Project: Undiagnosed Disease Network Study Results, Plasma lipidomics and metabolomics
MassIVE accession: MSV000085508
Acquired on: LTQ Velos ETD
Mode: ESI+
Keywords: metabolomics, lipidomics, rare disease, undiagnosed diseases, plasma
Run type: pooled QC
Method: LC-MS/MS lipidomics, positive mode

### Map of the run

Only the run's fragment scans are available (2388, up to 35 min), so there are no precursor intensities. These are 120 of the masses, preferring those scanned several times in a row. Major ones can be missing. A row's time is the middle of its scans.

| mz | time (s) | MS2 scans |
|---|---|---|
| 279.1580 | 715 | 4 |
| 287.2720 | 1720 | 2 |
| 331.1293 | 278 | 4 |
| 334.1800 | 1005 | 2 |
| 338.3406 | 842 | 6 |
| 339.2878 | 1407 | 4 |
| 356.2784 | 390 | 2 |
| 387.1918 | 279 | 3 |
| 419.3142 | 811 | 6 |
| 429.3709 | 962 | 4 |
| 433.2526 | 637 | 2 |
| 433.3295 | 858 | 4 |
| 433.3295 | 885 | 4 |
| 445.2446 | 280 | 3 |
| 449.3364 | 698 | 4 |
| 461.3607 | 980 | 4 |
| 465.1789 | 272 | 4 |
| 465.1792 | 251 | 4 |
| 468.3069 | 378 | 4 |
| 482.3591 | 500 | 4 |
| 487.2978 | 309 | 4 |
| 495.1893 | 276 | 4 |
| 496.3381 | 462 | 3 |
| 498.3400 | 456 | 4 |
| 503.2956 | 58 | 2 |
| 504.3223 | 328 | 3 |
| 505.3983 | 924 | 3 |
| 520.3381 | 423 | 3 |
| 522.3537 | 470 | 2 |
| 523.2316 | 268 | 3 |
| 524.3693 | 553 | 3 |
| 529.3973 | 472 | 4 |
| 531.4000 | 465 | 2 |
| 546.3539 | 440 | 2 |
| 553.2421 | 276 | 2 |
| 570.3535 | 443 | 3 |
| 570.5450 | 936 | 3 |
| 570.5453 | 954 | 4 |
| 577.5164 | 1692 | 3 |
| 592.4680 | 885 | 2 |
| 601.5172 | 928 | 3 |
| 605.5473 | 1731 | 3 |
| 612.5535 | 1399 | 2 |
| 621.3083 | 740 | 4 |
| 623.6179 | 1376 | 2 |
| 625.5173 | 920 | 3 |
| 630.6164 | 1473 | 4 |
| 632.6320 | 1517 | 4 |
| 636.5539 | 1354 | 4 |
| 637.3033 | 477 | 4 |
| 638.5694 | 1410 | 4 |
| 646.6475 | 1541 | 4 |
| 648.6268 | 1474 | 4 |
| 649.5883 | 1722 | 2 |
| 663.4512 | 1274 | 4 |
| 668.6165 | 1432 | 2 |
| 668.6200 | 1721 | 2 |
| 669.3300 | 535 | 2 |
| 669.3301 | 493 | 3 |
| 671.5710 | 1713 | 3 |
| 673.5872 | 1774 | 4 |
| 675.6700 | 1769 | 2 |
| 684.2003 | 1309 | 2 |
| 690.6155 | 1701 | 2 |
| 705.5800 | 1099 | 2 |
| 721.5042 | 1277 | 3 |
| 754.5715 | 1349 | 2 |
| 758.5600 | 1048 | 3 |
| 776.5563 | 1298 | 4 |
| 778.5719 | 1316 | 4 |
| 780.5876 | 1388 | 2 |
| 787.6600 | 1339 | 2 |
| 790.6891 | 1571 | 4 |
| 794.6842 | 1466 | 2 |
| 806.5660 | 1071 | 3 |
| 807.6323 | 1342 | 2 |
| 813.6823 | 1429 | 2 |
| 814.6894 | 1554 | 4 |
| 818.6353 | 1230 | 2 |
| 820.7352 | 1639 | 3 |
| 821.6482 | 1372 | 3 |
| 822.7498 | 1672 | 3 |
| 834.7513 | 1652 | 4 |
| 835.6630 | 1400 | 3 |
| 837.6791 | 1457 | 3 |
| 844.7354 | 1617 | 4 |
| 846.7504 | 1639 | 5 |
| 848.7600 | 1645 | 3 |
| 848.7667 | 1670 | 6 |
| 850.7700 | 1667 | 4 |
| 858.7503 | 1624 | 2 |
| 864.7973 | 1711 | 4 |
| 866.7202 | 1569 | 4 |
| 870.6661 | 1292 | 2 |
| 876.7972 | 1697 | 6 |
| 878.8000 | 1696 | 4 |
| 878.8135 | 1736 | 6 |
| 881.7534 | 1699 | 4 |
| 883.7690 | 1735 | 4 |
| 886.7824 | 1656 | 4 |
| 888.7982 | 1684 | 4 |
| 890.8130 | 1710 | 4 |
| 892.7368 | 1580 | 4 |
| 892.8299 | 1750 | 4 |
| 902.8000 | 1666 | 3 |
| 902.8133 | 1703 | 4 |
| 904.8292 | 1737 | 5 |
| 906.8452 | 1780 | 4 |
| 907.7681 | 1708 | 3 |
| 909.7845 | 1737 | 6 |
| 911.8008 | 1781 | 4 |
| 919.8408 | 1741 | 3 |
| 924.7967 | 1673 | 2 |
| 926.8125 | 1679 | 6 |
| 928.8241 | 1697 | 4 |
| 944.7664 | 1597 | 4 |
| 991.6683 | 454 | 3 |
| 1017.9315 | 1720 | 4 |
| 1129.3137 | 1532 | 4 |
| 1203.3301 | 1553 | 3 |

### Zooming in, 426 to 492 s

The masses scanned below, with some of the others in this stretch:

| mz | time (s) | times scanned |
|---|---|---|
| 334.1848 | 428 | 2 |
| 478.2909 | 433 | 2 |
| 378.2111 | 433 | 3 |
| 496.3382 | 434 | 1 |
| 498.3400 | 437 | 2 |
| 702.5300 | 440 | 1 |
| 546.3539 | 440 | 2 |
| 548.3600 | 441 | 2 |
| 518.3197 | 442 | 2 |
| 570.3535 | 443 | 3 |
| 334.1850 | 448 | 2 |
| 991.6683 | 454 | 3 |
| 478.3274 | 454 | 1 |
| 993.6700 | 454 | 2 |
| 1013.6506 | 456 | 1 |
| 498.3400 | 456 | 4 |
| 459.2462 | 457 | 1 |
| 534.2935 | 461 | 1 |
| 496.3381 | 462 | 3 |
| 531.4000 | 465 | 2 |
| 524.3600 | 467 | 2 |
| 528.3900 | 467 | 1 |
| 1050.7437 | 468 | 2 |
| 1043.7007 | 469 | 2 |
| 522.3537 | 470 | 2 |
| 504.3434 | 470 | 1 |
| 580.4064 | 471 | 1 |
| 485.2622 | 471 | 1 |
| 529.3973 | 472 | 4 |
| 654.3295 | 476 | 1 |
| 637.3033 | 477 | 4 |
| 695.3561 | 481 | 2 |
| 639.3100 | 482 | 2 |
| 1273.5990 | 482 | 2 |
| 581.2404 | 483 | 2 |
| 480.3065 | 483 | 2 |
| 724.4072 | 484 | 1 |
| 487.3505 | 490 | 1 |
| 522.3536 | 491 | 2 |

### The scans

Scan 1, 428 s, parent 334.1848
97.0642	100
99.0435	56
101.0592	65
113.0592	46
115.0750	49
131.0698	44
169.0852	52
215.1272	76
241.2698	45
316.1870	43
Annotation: Ion C15H28NO7+, likely [M+NH4]+ of C15H24O7; structure open. A better scan would help confirm this.
Annotated peaks: 97.0642 = C6H9O+ | 99.0435 = C5H7O2+ | 101.0592 = C5H9O2+ | 113.0592 = C6H9O2+ | 115.0750 = C6H11O2+ | 131.0698 = C6H11O3+ | 169.0852 = C9H13O3+ | 215.1272 = C11H19O4+

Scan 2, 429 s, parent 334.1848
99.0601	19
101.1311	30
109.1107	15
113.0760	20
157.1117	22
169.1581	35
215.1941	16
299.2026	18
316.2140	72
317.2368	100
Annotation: Ion formula probably C15H28NO7+. A better scan would help confirm this.

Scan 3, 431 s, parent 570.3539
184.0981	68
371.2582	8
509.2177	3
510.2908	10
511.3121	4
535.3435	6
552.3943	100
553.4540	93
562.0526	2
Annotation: Ion formula C30H53NO7P+; adduct and structure open. A better scan would help confirm this. Some main peaks are unassigned, so the spectrum may be mixed.

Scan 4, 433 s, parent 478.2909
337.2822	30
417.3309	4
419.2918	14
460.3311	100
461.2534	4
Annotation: Ion formula C23H45NO7P+; adduct and structure open. A better scan would help confirm this.

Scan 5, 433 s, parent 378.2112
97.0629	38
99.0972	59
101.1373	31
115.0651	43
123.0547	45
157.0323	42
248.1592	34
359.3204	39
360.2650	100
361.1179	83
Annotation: Low-mass fragments fit 123.0547 C6H7N2O+.

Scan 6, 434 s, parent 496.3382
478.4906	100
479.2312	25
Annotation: Ion formula probably C24H51NO7P+. A better scan would help confirm this. Some main peaks are unassigned, so the spectrum may be mixed.

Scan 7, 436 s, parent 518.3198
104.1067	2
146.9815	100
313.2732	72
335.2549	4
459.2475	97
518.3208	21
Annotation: A weak lead: LPC 16:0, C24H50NO7P, [M+Na]+.
Annotated peaks: 146.9815 = C2H5NaO4P+ | 313.2732 = C19H37O3+ | 459.2475 = C21H41NaO7P+ | 518.3208 = precursor

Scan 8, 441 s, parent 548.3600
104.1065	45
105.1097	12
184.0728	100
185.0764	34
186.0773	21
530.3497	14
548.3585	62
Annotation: A weak lead: LPC 20:3, C28H52NO7P, [M+H]+. The selected precursor is its M+2 isotope peak.

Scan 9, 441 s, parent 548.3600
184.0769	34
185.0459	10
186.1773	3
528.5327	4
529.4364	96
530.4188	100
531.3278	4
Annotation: Ion formula C28H53NO7P+; adduct and structure open. The selected precursor is its M+2 isotope peak.

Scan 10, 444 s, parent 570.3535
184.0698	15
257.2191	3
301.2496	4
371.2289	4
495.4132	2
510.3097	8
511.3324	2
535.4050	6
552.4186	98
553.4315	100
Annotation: Ion formula C30H53NO7P+; adduct and structure open. A better scan would help confirm this. Some main peaks are unassigned, so the spectrum may be mixed.

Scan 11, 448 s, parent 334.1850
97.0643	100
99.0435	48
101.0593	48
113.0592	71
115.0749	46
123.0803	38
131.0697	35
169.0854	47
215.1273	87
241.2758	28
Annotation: Ion C15H28NO7+, likely [M+NH4]+ of C15H24O7; structure open. A better scan would help confirm this.
Annotated peaks: 97.0643 = C6H9O+ | 99.0435 = C5H7O2+ | 101.0593 = C5H9O2+ | 113.0592 = C6H9O2+ | 115.0749 = C6H11O2+ | 123.0803 = C8H11O+ | 131.0697 = C6H11O3+ | 169.0854 = C9H13O3+ | 215.1273 = C11H19O4+

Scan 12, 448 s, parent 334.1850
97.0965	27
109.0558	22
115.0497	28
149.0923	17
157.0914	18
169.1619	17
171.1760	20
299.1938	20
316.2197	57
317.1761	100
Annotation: Ion formula C15H28NO7+; adduct and structure open. A better scan would help confirm this.

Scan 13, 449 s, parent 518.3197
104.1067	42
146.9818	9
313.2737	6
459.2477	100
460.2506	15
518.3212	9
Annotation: Likely the lipid LPC 16:0 (C24H50NO7P, [M+Na]+).
Annotated peaks: 104.1067 = C5H14NO+ | 146.9818 = C2H5NaO4P+ | 313.2737 = C19H37O3+ | 459.2477 = C21H41NaO7P+ | 518.3212 = precursor

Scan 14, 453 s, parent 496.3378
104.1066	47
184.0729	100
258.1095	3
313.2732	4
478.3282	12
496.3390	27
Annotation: lysophosphatidylcholine; LPC 16:0; C24H50NO7P; [M+H]+.
Annotated peaks: 104.1066 = C5H14NO+ | 184.0729 = C5H15NO4P+ | 478.3282 = C24H49NO6P+ | 496.3390 = precursor

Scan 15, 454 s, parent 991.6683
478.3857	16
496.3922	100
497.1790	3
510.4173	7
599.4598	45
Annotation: Ion formula C48H101N2O14P2+; adduct and structure open. A better scan would help confirm this.
Annotated peaks: 496.3922 = C36H50N+ | 510.4173 = C27H62NO3P2+ | 599.4598 = C33H63N2O7+

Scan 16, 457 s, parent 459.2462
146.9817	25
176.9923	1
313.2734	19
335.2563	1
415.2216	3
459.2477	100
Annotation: Tentatively C=COP(=O)(O)OCC(O)COC(=O)CCCCCCCCCCCCCCC or a related isomer (C21H41O7P, [M+Na]+). Class: Glycerophospholipids.
Annotated peaks: 146.9817 = C2H5NaO4P+ | 313.2734 = C19H37O3+ | 459.2477 = precursor
Structure candidates for C21H41O7P [M+Na]+, most likely first: C=COP(=O)(O)OCC(O)COC(=O)CCCCCCCCCCCCCCC: 25% | CCCCCCCCCCCCCCCC(=O)OCC(O)COP1(=O)OCCO1 (in silico): 10% | something else: 65%

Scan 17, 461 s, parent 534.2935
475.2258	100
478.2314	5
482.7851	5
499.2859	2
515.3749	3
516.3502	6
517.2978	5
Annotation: Elutes with scan 14, and the two masses fit one molecule, C24H50NO7P, as [M+H]+ there and [M+K]+ here. The ion is then C24H50KNO7P+.

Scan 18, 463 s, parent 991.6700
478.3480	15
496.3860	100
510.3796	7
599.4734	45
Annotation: Ion formula C48H101N2O14P2+; adduct and structure open. A better scan would help confirm this.
Annotated peaks: 599.4734 = C30H68N2O7P+

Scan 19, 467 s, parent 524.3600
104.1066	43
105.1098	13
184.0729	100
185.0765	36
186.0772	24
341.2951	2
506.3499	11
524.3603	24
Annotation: Ion formula C26H53NO7P+; adduct and structure open. Class: Glycerophospholipids. The selected precursor is its M+2 isotope peak.

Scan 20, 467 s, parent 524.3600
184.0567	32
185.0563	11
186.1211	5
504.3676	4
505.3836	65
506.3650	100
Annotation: Ion formula probably C26H53NO7P+. The selected precursor is its M+2 isotope peak.

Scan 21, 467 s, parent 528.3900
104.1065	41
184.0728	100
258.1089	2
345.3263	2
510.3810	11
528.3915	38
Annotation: Formula candidates: C28H55N3O4P+ 0.11. Mass differences fit H2O to 510.3810. Low-mass fragments fit 104.1065 C5H14NO+. Commonly read as 104.1065 (choline), though other structures fit.

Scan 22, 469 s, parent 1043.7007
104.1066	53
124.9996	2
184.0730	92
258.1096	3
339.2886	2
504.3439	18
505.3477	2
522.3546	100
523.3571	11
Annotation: Ion formula C52H105N2O14P2+; adduct and structure open. Class: Glycerophospholipids.
Annotated peaks: 104.1066 = C5H14NO+ | 184.0730 = C5H15NO4P+

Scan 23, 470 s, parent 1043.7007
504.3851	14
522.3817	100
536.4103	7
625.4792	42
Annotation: Ion formula C52H105N2O14P2+; adduct and structure open. A better scan would help confirm this. Some main peaks are unassigned, so the spectrum may be mixed.

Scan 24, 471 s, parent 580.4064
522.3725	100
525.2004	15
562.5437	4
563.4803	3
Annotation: Ion formula probably C28H59N3O7P+. A better scan would help confirm this.

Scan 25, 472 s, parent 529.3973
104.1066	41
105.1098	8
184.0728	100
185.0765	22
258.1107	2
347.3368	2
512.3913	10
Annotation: Formula candidates: C25H58N2O7P+ 0.16. Low-mass fragments fit 104.1066 C5H14NO+. Commonly read as 104.1066 (choline), though other structures fit.

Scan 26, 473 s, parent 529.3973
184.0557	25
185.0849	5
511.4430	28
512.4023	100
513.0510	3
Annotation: Ion formula probably C32H53N2O4+. A better scan would help confirm this.

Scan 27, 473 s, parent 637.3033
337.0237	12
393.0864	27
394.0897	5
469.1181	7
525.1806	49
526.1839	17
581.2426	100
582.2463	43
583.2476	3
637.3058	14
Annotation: Ion formula probably C33H51O8P2+.
Annotated peaks: 337.0237 = C11H15O8P2+ | 393.0864 = C15H23O8P2+ | 525.1806 = C25H35O8P2+ | 581.2426 = C29H43O8P2+ | 637.3058 = precursor
Structure candidates for C33H50O8P2 [M+H]+, most likely first: CC(C)(C)c1ccc(OP2(=O)OCC3(CO2)COP(=O)(Oc2ccc(C(C)(C)C)cc2C(C)(C)C)OC3)c(C(C)(C)C)c1: 47% | something else: 53%

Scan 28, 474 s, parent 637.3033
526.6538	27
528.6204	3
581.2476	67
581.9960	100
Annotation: Ion formula probably C33H51O8P2+. Another ion of the same compound would help confirm this. Some main peaks are unassigned, so the spectrum may be mixed.

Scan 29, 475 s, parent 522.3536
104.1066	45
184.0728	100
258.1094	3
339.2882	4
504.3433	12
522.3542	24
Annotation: Level 3: LPC 18:1 | C26H52NO7P | [M+H]+. Double-bond position and branching are not determined.
Annotated peaks: 104.1066 = C5H14NO+ | 184.0728 = C5H15NO4P+ | 504.3433 = C26H51NO6P+ | 522.3542 = precursor

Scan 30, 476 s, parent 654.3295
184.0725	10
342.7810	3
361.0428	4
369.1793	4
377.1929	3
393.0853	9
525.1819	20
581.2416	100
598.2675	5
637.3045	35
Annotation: Ion formula probably C33H54NO8P2+.
Annotated peaks: 184.0725 = C5H15NO4P+ | 393.0853 = C15H23O8P2+ | 581.2416 = C29H43O8P2+ | 598.2675 = C29H46NO8P2+ | 637.3045 = C33H51O8P2+
Structure candidates for C33H50O8P2 [M+NH4]+, most likely first: CC(C)(C)c1ccc(OP2(=O)OCC3(CO2)COP(=O)(Oc2ccc(C(C)(C)C)cc2C(C)(C)C)OC3)c(C(C)(C)C)c1: 33% | something else: 67%

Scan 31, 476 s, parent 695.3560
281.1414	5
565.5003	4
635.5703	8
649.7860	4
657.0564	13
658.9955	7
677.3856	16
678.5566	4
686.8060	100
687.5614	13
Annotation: Ion formula probably C35H57N2O8P2+. Another ion of the same compound would help confirm this. Some main peaks are unassigned, so the spectrum may be mixed.

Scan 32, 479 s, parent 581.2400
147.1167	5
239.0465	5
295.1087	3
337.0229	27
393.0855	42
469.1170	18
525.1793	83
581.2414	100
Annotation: Formula candidates: C29H43O8P2+ 0.20. Mass differences fit C4H8 to 525.1793. Low-mass fragments fit 147.1167 C11H15+.

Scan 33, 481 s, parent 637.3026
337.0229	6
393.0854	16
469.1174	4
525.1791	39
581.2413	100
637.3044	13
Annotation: Ion formula probably C33H51O8P2+. Another ion of the same compound would help confirm this.
Annotated peaks: 337.0229 = C11H15O8P2+ | 393.0854 = C15H23O8P2+ | 469.1174 = C21H27O8P2+ | 525.1791 = C25H35O8P2+ | 581.2413 = C29H43O8P2+ | 637.3044 = precursor

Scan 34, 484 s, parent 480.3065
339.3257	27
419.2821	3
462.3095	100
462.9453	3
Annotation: Ion formula probably C23H47NO7P+. A better scan would help confirm this. Some main peaks are unassigned, so the spectrum may be mixed.

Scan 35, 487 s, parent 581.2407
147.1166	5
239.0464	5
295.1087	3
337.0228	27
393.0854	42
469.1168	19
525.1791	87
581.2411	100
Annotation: Formula candidates: C29H43O8P2+ 0.27. Mass differences fit C4H8 to 525.1791. Low-mass fragments fit 147.1166 C11H15+.

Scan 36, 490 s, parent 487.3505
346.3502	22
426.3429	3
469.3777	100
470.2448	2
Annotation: Ion formula probably C29H47N2O4+. A better scan would help confirm this. Some main peaks are unassigned, so the spectrum may be mixed.

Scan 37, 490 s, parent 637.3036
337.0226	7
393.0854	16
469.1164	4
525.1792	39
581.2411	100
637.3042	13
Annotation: Ion formula probably C33H51O8P2+. Another ion of the same compound would help confirm this.
Annotated peaks: 337.0226 = C11H15O8P2+ | 393.0854 = C15H23O8P2+ | 469.1164 = C21H27O8P2+ | 525.1792 = C25H35O8P2+ | 581.2411 = C29H43O8P2+ | 637.3042 = precursor

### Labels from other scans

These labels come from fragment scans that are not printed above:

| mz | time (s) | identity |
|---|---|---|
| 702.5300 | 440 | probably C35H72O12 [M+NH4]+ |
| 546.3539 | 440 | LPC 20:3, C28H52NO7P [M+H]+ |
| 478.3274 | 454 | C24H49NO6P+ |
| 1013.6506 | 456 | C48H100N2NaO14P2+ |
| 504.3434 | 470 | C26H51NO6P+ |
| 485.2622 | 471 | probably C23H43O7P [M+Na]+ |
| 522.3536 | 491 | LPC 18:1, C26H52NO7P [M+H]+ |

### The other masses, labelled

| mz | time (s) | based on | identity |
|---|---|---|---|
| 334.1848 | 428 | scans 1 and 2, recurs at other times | probably C15H24O7 [M+NH4]+ (perhaps background, or a peak's tail) |
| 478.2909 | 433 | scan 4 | probably C23H45NO7P+ |
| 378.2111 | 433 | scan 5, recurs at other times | no label (perhaps background, or a peak's tail) |
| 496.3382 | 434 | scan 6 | tentatively C24H51NO7P+ (the spectrum may be mixed) |
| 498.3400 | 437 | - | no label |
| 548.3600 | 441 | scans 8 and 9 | perhaps an isotope peak of C28H53NO7P+ |
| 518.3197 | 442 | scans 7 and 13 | likely LPC 16:0, C24H50NO7P [M+Na]+ |
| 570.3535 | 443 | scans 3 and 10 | probably C30H53NO7P+ (the spectrum may be mixed) |
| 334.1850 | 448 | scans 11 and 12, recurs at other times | probably C15H24O7 [M+NH4]+ (perhaps background, or a peak's tail) |
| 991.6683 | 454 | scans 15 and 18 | probably C48H101N2O14P2+ |
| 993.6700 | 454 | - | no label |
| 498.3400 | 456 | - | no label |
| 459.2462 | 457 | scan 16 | tentatively C=COP(=O)(O)OCC(O)COC(=O)CCCCCCCCCCCCCCC or an isomer, C21H41O7P [M+Na]+ |
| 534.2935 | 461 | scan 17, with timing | probably [M+K]+ of the molecule that gives 496.3381 (LPC 16:0) |
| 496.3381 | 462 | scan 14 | LPC 16:0, C24H50NO7P [M+H]+ |
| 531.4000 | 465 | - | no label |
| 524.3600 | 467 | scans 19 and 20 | perhaps an isotope peak of C26H53NO7P+ |
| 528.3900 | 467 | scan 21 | no label |
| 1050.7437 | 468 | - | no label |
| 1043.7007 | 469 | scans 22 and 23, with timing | probably [2M+H]+ of the molecule that gives 522.3537 (LPC 18:1) |
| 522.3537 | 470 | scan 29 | LPC 18:1, C26H52NO7P [M+H]+ |
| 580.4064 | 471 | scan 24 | tentatively C28H59N3O7P+ |
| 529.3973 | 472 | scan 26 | tentatively C32H53N2O4+ |
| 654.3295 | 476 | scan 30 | tentatively C33H54NO8P2+ |
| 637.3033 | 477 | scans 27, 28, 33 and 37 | tentatively C33H51O8P2+ |
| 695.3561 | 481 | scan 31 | tentatively C35H57N2O8P2+ (the spectrum may be mixed) |
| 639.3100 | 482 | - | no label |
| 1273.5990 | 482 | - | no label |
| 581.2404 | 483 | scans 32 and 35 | no label |
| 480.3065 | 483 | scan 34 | tentatively C23H47NO7P+ (the spectrum may be mixed) |
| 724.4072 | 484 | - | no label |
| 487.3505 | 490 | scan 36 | tentatively C29H47N2O4+ (the spectrum may be mixed) |

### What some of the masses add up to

- At 462 s, 2 masses probably come from one molecule, LPC 16:0 (C24H50NO7P): 496.3381 [M+H]+ and 534.2935 [M+K]+.
- At 470 s, 2 masses probably come from one molecule, LPC 18:1 (C26H52NO7P): 522.3537 [M+H]+ and 1043.7007 [2M+H]+.